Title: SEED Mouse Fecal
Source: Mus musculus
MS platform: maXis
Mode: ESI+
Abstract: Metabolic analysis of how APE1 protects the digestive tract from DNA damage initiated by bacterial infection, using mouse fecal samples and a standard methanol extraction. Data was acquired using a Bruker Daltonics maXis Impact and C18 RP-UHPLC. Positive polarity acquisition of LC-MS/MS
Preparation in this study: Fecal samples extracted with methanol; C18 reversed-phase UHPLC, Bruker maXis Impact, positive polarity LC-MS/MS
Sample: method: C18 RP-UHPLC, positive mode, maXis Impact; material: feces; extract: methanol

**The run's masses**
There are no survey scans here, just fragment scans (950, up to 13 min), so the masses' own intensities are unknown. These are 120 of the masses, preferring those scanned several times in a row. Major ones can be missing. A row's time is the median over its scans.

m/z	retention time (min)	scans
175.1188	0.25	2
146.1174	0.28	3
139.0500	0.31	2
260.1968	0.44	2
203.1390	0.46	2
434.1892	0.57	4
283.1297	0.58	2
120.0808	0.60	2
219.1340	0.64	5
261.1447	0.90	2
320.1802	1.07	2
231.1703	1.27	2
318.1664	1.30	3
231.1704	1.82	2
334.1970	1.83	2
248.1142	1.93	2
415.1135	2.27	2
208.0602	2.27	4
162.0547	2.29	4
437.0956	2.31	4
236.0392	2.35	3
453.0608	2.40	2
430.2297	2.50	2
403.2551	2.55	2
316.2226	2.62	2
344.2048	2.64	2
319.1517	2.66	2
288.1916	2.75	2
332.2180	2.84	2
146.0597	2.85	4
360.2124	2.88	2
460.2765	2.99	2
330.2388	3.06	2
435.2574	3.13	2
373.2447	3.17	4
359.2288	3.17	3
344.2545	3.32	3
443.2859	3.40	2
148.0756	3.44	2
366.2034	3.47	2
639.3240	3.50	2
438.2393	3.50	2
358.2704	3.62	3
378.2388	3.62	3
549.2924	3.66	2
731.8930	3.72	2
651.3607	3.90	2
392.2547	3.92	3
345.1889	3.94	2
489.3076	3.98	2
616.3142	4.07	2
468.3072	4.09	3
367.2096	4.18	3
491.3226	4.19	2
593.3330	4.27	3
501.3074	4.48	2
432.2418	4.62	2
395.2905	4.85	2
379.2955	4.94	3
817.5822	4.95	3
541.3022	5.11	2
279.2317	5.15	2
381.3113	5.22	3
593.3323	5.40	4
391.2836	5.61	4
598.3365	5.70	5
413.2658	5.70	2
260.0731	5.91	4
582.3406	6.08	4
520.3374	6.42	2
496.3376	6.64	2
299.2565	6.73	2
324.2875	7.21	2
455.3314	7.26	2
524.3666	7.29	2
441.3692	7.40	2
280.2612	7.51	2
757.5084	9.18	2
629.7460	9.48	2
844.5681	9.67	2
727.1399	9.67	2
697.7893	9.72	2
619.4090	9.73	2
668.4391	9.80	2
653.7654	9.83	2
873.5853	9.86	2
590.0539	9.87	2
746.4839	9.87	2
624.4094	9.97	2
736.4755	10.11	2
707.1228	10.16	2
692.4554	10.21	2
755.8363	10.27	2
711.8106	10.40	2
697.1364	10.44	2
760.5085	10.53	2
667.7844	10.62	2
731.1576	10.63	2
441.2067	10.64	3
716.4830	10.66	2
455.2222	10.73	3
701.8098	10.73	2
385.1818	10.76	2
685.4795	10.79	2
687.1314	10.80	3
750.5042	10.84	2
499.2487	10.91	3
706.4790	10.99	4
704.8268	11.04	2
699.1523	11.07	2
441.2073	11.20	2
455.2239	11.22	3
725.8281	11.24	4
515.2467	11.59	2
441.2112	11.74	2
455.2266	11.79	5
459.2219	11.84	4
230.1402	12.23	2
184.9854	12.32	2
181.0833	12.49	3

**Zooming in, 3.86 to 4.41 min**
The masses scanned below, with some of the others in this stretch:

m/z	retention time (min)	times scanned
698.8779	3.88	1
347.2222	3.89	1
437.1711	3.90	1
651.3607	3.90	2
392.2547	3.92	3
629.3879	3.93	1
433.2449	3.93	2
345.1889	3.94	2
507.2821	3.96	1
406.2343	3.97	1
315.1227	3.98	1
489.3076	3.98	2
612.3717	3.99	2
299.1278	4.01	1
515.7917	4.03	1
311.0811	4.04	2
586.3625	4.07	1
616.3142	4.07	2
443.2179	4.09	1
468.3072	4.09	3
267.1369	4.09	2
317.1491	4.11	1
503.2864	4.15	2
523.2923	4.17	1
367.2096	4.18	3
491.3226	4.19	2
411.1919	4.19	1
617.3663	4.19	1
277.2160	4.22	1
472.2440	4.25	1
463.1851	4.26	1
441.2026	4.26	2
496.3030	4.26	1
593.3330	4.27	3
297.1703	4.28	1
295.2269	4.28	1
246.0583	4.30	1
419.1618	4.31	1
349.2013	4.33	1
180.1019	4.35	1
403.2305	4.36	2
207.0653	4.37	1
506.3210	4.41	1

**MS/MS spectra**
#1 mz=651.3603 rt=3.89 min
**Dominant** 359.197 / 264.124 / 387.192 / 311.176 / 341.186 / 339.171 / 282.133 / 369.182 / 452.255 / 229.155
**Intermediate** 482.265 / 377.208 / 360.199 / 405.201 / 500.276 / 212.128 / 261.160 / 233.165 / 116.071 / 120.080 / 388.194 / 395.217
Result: Ion C32H51N4O10+, likely [M+H]+ of C32H50N4O10; structure open.
Ranked candidates for C32H50N4O10 [M+H]+:
- CC(C)CC(NC(=O)C(Cc1ccccc1)NCC(=O)C(O)C(O)C(O)CO)C(=O)NC(CC(C)C)C(=O)N1CCCC1C(=O)O (in silico) 18%
- none of these 82%
Annotated peaks:
- 500.276: C27H38N3O6+
- 405.201: C21H29N2O6+
- 387.192: C21H27N2O5+
- 377.208: C20H29N2O5+
- 359.197: C20H27N2O4+
- 282.133: C14H20NO5+
- 264.124: C14H18NO4+
- 261.160: C15H21N2O2+
- 233.165: C14H21N2O+
- 229.155: C11H21N2O3+
- 212.128: C11H18NO3+
- 120.080: C8H10N+
- 116.071: C5H10NO2+

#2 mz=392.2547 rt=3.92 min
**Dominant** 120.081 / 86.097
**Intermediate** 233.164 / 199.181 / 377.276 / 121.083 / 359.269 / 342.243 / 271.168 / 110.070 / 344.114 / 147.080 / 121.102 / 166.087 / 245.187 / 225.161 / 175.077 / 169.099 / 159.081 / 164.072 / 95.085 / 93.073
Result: Ion C21H34N3O4+, likely [M+H]+ of C21H33N3O4; structure open.
Ranked candidates for C21H33N3O4 [M+H]+:
- Leu-Phe-Leu, CC(C)CC(N)C(=O)NC(Cc1ccccc1)C(=O)NC(CC(C)C)C(=O)O 10%
- Leu-Leu-Phe, CC(C)CC(N)C(=O)NC(CC(C)C)C(=O)NC(Cc1ccccc1)C(=O)O 6%
- Leu-Phe-Ile, CCC(C)C(NC(=O)C(Cc1ccccc1)NC(=O)C(N)CC(C)C)C(=O)O 3%
- none of these 81%
Annotated peaks:
- 271.168: C18H23O2+
- 233.164: C14H21N2O+
- 199.181: C11H23N2O+
- 166.087: C9H12NO2+
- 164.072: C9H10NO2+
- 159.081: C11H11O+
- 147.080: C10H11O+
- 121.102: C9H13+
- 120.081: C8H10N+
- 110.070: C5H8N3+
- 95.085: C7H11+
- 86.097: C5H12N+

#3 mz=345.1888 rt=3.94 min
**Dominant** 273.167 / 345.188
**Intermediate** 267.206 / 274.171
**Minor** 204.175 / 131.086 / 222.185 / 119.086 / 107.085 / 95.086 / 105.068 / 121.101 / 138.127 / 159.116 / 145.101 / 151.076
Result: Ion C15H30NaO7+, likely [M+Na]+ of C15H30O7; structure open.
Ranked candidates for C15H30O7 [M+Na]+:
- CC(O)COC(C)COC(C)COC(C)COCCC(=O)O 22%
- CC(O)COC(C)COC(C)COC(C)COC(C)C(=O)O (in silico) 12%
- CCCCOCCOCCOCCOCCOCCC(=O)O 7%
- none of these 59%

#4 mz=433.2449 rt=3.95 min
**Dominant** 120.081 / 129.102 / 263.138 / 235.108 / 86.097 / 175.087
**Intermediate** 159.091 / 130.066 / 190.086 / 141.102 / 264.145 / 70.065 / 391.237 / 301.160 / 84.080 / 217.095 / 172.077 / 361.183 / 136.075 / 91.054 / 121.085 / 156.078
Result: Precursor loses C2H2O to 391.237. By mass alone: 120.081 C8H10N+, 91.054 C7H7+, 86.097 C5H12N+, 84.080 C5H10N+, 70.065 C4H8N+. Possible markers: 120.081 (phenylalanine immonium), 86.097 (leucine or isoleucine immonium).

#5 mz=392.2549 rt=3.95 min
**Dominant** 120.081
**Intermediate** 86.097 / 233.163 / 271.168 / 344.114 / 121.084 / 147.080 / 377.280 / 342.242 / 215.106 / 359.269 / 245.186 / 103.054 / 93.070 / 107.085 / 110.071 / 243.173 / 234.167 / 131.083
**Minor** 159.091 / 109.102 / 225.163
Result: Ion C21H34N3O4+, likely [M+H]+ of C21H33N3O4; structure open.
Ranked candidates for C21H33N3O4 [M+H]+:
- Phe-Leu-Ile, CCC(C)C(NC(=O)C(CC(C)C)NC(=O)C(N)Cc1ccccc1)C(=O)O 16%
- Phe-Ile-Leu, CCC(C)C(NC(=O)C(N)Cc1ccccc1)C(=O)NC(CC(C)C)C(=O)O 13%
- Phe-Ile-Ile, CCC(C)C(NC(=O)C(NC(=O)C(N)Cc1ccccc1)C(C)CC)C(=O)O 12%
- Phe-Leu-Leu, CC(C)CC(NC(=O)C(CC(C)C)NC(=O)C(N)Cc1ccccc1)C(=O)O 8%
- Leu-Phe-Leu, CC(C)CC(N)C(=O)NC(Cc1ccccc1)C(=O)NC(CC(C)C)C(=O)O 4%
- none of these 47%
Annotated peaks:
- 271.168: C18H23O2+
- 245.186: C12H25N2O3+
- 243.173: C17H23O+
- 233.163: C14H21N2O+
- 225.163: C17H21+
- 215.106: C14H15O2+
- 159.091: C10H11N2+
- 147.080: C10H11O+
- 120.081: C8H10N+
- 110.071: C5H8N3+
- 109.102: C8H13+
- 107.085: C8H11+
- 103.054: C8H7+
- 93.070: C7H9+
- 86.097: C5H12N+

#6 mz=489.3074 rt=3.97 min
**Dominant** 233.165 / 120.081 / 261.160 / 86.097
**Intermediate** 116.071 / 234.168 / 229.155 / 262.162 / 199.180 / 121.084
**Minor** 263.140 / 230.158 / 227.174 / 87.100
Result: Ion formula C26H41N4O5+; adduct and structure open. Likely class: Polypeptides.
Annotated peaks:
- 261.160: C15H21N2O2+
- 233.165: C14H21N2O+
- 229.155: C11H21N2O3+
- 199.180: C11H23N2O+
- 120.081: C8H10N+
- 116.071: C5H10NO2+
- 86.097: C5H12N+

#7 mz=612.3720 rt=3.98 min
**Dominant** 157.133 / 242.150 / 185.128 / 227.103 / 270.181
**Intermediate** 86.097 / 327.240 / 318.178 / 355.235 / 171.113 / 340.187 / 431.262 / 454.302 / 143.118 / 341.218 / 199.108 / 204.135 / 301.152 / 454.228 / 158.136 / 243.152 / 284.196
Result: By mass alone: 86.097 C5H12N+. Possible markers: 86.097 (leucine or isoleucine immonium).

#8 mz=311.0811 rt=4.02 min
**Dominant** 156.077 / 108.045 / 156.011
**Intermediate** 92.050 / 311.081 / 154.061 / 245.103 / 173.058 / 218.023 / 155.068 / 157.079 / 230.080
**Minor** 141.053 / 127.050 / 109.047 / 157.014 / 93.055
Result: Likely Sulfadimethoxine, COc1cc(NS(=O)(=O)c2ccc(N)cc2)nc(OC)n1 (C12H14N4O4S, [M+H]+).
Ranked candidates for C12H14N4O4S [M+H]+:
- Sulfadimethoxine, COc1cc(NS(=O)(=O)c2ccc(N)cc2)nc(OC)n1 79%
- sulphamoprine, COc1cc(OC)nc(NS(=O)(=O)c2ccc(N)cc2)n1 9%
- Sulfadoxine, COc1ncnc(NS(=O)(=O)c2ccc(N)cc2)c1OC 5%
- none of these 7%
Annotated peaks:
- 311.081: C12H15N4O4S+ (precursor)
- 245.103: C12H13N4O2+ (loss of H2O2S)
- 218.023: C6H8N3O4S+ (loss of C6H7N)
- 156.077: C6H10N3O2+
- 156.011: C6H6NO2S+
- 154.061: C6H8N3O2+
- 108.045: C6H6NO+
- 92.050: C6H6N+

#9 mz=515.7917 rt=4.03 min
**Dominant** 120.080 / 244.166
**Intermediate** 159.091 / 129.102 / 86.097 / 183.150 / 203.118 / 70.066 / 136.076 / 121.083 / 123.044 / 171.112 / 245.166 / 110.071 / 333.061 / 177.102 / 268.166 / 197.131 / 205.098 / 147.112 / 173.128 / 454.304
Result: By mass alone: 86.097 C5H12N+, 70.066 C4H8N+. Possible markers: 86.097 (leucine or isoleucine immonium).

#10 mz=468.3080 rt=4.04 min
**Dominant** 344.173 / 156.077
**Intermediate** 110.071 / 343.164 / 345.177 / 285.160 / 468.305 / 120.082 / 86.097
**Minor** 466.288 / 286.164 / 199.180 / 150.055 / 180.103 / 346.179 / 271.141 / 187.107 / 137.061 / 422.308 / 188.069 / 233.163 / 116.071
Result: Best ion formula, uncertain: C24H42N3O6+. This scan alone may not settle the call. Much of the strong signal is not assigned to this ion.

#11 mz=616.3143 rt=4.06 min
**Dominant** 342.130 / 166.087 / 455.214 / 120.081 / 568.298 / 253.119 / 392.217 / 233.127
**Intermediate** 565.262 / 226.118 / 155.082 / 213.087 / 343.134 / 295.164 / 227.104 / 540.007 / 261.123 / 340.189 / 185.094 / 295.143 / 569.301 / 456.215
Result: By mass alone: 120.081 C8H10N+. Possible markers: 120.081 (phenylalanine immonium).

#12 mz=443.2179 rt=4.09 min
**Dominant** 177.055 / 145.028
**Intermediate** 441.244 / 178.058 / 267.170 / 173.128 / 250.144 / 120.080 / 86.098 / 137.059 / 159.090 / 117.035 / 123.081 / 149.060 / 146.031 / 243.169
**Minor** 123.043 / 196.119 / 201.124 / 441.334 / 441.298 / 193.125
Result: Ion formula C24H31N2O6+; adduct and structure open.
Annotated peaks:
- 267.170: C14H23N2O3+
- 250.144: C14H20NO3+
- 243.169: C12H23N2O3+
- 201.124: C9H17N2O3+
- 196.119: C7H18NO5+
- 177.055: C10H9O3+
- 173.128: C8H17N2O2+
- 159.090: C10H11N2+
- 149.060: C9H9O2+
- 145.028: C9H5O2+
- 137.059: C8H9O2+
- 123.081: C8H11O+
- 123.043: C7H7O2+
- 120.080: C8H10N+
- 117.035: C8H5O+
- 86.098: C5H12N+

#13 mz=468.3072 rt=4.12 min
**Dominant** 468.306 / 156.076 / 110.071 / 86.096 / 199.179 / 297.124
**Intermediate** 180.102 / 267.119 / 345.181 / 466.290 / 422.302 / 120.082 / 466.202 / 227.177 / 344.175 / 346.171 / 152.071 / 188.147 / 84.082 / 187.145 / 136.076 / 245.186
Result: Ion C24H42N3O6+, likely [M+H]+ of C24H41N3O6; structure open.
Ranked candidates for C24H41N3O6 [M+H]+:
- CCCCCCCCC1OOC(CCCCCCCC(=O)NC(Cc2cnc[nH]2)C(=O)O)O1 (in silico) 13%
- none of these 87%
Annotated peaks:
- 468.306: C24H42N3O6+ (precursor)
- 422.302: C23H40N3O4+ (loss of CH2O2)
- 267.119: C14H19O5+
- 245.186: C12H25N2O3+
- 227.177: C17H23+
- 199.179: C11H23N2O+
- 187.145: C9H19N2O2+
- 180.102: C10H14NO2+
- 156.076: C6H10N3O2+
- 152.071: C8H10NO2+
- 136.076: C8H10NO+
- 120.082: C8H10N+
- 110.071: C5H8N3+
- 86.096: C5H12N+

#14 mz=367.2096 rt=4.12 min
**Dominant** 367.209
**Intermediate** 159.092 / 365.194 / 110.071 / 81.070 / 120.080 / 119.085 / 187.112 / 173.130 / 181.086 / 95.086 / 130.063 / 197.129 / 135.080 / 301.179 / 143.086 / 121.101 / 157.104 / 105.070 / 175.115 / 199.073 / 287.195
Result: By mass alone: 143.086 C11H11+, 121.101 C9H13+, 105.070 C8H9+, 95.086 C7H11+.

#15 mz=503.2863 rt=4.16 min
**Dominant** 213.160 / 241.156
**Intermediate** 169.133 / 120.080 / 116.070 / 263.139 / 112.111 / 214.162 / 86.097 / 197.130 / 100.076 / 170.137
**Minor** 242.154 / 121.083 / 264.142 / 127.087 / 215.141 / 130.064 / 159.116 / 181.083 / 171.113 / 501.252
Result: Ion formula C26H39N4O6+; adduct and structure open.
Annotated peaks:
- 263.139: C14H19N2O3+
- 242.154: C16H20NO+
- 213.160: C11H21N2O2+
- 197.130: C10H17N2O2+
- 169.133: C9H17N2O+
- 120.080: C8H10N+
- 116.070: C5H10NO2+
- 112.111: C7H14N+
- 100.076: C5H10NO+
- 86.097: C5H12N+

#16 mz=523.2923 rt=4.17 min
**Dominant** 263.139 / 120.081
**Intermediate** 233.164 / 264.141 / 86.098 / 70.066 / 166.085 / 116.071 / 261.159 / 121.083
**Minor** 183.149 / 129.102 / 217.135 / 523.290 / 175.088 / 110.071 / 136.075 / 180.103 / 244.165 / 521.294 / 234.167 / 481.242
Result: Ion formula C29H39N4O5+; adduct and structure open.
Annotated peaks:
- 523.290: C29H39N4O5+ (precursor)
- 263.139: C14H19N2O3+
- 261.159: C15H21N2O2+
- 233.164: C14H21N2O+
- 183.149: C10H19N2O+
- 166.085: C9H12NO2+
- 120.081: C8H10N+
- 116.071: C5H10NO2+
- 86.098: C5H12N+
- 70.066: C4H8N+

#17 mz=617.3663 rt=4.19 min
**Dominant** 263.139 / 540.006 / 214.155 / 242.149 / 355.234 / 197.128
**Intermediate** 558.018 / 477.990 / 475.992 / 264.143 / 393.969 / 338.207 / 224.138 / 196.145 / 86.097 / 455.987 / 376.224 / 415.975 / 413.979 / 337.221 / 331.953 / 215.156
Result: Ion C31H49N6O7+, likely [M+H]+ of C31H48N6O7; structure open.
Annotated peaks:
- 338.207: C17H28N3O4+
- 263.139: C14H19N2O3+
- 242.149: C11H20N3O3+
- 224.138: C11H18N3O2+
- 214.155: C10H20N3O2+
- 197.128: C10H17N2O2+
- 86.097: C5H12N+

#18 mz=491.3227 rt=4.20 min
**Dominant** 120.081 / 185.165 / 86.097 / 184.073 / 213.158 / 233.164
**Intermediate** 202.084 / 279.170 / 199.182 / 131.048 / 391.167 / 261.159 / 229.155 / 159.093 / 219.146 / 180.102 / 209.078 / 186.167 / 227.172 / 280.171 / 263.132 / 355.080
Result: By mass alone: 120.081 C8H10N+, 86.097 C5H12N+. Possible markers: 120.081 (phenylalanine immonium).

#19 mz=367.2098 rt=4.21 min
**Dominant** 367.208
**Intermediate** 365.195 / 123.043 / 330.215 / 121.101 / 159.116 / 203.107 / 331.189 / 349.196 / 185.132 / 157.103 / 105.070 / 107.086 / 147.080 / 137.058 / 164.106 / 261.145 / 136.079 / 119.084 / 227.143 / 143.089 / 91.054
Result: Precursor loses 2 H2O to 331.189. By mass alone: 159.116 C12H15+, 121.101 C9H13+, 107.086 C8H11+, 105.070 C8H9+, 91.054 C7H7+. Possible markers: 91.054 (benzyl or tropylium).

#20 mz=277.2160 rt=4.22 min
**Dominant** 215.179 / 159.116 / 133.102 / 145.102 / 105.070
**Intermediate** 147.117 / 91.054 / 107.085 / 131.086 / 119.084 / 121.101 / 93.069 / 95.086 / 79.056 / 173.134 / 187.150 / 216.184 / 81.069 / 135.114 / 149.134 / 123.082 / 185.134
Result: Ion formula C18H29O2+; adduct and structure open.
Annotated peaks:
- 215.179: C16H23+ (loss of C2H6O2)
- 173.134: C13H17+
- 159.116: C12H15+
- 147.117: C11H15+
- 145.102: C11H13+
- 133.102: C10H13+
- 131.086: C10H11+
- 121.101: C9H13+
- 119.084: C9H11+
- 107.085: C8H11+
- 105.070: C8H9+
- 95.086: C7H11+
- 93.069: C7H9+
- 91.054: C7H7+
- 81.069: C6H9+

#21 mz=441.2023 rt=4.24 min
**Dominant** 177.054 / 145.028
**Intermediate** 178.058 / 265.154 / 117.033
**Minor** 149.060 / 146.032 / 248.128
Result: Level 2: Diferuloyl putrescine | C24H28N2O6 | [M+H]+ | COc1cc(C=CC(=O)NCCCCNC(=O)C=Cc2ccc(O)c(OC)c2)ccc1O.
Annotated peaks:
- 265.154: C14H21N2O3+
- 248.128: C14H18NO3+
- 177.054: C10H9O3+ feruloyl acylium
- 149.060: C9H9O2+
- 145.028: C9H5O2+
- 117.033: C8H5O+

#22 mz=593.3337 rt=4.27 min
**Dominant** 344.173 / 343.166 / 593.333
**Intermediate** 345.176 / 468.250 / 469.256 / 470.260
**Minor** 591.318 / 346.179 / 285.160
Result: Ion C33H45N4O6+, likely [M+H]+ of C33H44N4O6; structure open. Likely class: Tetrapyrroles and derivatives.
Ranked candidates for C33H44N4O6 [M+H]+:
- CCC1=C(C)C(=O)NC1CC1=NC(=Cc2[nH]c(CC3NC(=O)C(CC)C3C)c(C)c2CCC(=O)O)C(CCC(=O)O)=C1C (in silico) 12%
- CCC=C(C)C(Cc1[nH]c(C=C2N=C(CC3NC(=O)C(C)=C3CC)C(C)=C2CCC(=O)O)c(CCC(=O)O)c1C)NC=O 4%
- none of these 84%
Annotated peaks:
- 593.333: C33H45N4O6+ (precursor)
- 469.256: C28H37O6+
- 344.173: C22H22N3O+

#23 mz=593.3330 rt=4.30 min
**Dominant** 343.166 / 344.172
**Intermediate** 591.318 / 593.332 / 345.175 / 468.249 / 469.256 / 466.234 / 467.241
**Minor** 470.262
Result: Ion C33H45N4O6+, likely [M+H]+ of C33H44N4O6; structure open.
Ranked candidates for C33H44N4O6 [M+H]+:
- CCC1=C(C)C(=O)NC1CC1=NC(=Cc2[nH]c(CC3NC(=O)C(CC)C3C)c(C)c2CCC(=O)O)C(CCC(=O)O)=C1C (in silico) 12%
- CCC=C(C)C(Cc1[nH]c(C=C2N=C(CC3NC(=O)C(C)=C3CC)C(C)=C2CCC(=O)O)c(CCC(=O)O)c1C)NC=O 4%
- none of these 84%
Annotated peaks:
- 593.332: C33H45N4O6+ (precursor)
- 469.256: C28H37O6+
- 467.241: C28H35O6+

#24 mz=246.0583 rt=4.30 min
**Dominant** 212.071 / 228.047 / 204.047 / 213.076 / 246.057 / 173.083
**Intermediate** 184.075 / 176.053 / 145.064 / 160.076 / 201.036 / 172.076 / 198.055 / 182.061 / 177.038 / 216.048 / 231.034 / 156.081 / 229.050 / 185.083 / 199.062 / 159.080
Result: Ion formula C13H12NO2S+; adduct and structure open.
Annotated peaks:
- 246.057: C13H12NO2S+ (precursor)
- 228.047: C13H10NOS+ (loss of H2O)
- 216.048: C12H10NOS+ (loss of CH2O)
- 212.071: C13H10NO2+ (loss of H2S)
- 204.047: C11H10NOS+ (loss of C2H2O)
- 201.036: C12H9OS+ (loss of CH3NO)
- 198.055: C12H8NO2+ (loss of CH4S)
- 184.075: C12H10NO+ (loss of CH2OS)
- 182.061: C12H8NO+ (loss of CH4OS)
- 177.038: C10H9OS+ (loss of C3H3NO)
- 176.053: C10H10NS+ (loss of C3H2O2)
- 172.076: C11H10NO+ (loss of C2H2OS)
- 160.076: C10H10NO+ (loss of C3H2OS)
- 159.080: C11H11O+ (loss of C2HNOS)
- 156.081: C11H10N+ (loss of C2H2O2S)
- 145.064: C10H9O+

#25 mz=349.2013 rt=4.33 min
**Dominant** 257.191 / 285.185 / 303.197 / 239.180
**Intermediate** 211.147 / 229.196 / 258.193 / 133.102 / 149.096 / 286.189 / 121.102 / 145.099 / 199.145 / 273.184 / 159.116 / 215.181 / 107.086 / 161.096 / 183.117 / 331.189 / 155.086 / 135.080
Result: Ion C20H29O5+, likely [M+H]+ of C20H28O5; structure open.
Ranked candidates for C20H28O5 [M+H]+:
- Gibberellin A53, C=C1CC23CC1(O)CCC2C1(C)CCCC(C)(C(=O)O)C1C3C(=O)O 15%
- C=C1CC23CC1CCC2C1(CO)CCCC(C)(C(=O)O)C1C3C(=O)O 13%
- Gibberellin A14, C=C1CC23CC1CCC2C1(C)CCC(O)C(C)(C(=O)O)C1C3C(=O)O 8%
- C=C1CC23CC1CCC2C1(C)CCCC(C)(C(=O)O)C1(O)C3C(=O)O 4%
- none of these 60%
Annotated peaks:
- 331.189: C20H27O4+ (loss of H2O)
- 303.197: C19H27O3+ (loss of CH2O2)
- 285.185: C19H25O2+ (loss of CH2O2 + H2O)
- 273.184: C18H25O2+ (loss of C2H4O3)
- 257.191: C18H25O+ (loss of C2H4O4)
- 239.180: C18H23+
- 229.196: C17H25+
- 211.147: C16H19+
- 183.117: C14H15+
- 161.096: C11H13O+
- 159.116: C12H15+
- 155.086: C12H11+
- 149.096: C10H13O+
- 145.099: C11H13+
- 135.080: C9H11O+
- 133.102: C10H13+
- 121.102: C9H13+
- 107.086: C8H11+

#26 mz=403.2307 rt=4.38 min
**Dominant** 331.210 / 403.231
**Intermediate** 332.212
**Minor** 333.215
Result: Ion C18H36NaO8+, likely [M+Na]+ of C18H36O8; structure open.

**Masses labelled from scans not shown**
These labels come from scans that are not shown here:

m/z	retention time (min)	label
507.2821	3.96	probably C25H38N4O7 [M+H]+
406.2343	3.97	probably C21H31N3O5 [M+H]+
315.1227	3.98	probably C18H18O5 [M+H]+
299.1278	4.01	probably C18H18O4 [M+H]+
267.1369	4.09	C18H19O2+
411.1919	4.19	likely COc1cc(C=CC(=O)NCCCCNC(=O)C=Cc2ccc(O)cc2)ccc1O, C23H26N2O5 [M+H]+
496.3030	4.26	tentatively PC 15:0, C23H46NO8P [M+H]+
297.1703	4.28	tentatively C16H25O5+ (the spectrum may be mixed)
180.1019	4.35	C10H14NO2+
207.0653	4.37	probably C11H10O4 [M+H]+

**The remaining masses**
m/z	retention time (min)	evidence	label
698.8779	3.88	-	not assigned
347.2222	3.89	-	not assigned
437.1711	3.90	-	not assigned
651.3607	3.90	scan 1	probably C32H50N4O10 [M+H]+
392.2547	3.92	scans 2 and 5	probably C21H33N3O4 [M+H]+
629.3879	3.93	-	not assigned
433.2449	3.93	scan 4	not assigned
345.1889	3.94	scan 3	probably C15H30O7 [M+Na]+
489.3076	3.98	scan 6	C26H41N4O5+
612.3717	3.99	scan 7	not assigned
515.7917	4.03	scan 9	not assigned
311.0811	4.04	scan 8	likely Sulfadimethoxine, C12H14N4O4S [M+H]+, often an added standard
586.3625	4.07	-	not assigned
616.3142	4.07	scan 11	not assigned
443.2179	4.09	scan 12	C24H31N2O6+
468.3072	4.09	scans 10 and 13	probably C24H41N3O6 [M+H]+
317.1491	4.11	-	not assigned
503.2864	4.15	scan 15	C26H39N4O6+
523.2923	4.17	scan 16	C29H39N4O5+
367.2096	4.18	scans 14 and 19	not assigned
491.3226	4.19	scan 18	not assigned
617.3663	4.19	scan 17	probably C31H48N6O7 [M+H]+
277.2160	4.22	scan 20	C18H29O2+
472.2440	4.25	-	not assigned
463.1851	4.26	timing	probably [M+Na]+ of the molecule that gives 441.2026 (putatively Diferuloyl putrescine)
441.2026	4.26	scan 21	putatively Diferuloyl putrescine, C24H28N2O6 [M+H]+
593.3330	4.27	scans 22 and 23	probably C33H44N4O6 [M+H]+
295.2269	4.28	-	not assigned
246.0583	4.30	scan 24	C13H12NO2S+
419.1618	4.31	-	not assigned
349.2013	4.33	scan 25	probably C20H28O5 [M+H]+
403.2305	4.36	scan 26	probably C18H36O8 [M+Na]+
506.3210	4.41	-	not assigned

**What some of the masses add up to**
- At 4.26 min, 2 masses probably come from one molecule, putatively Diferuloyl putrescine (C24H28N2O6): 441.2026 [M+H]+ and 463.1851 [M+Na]+.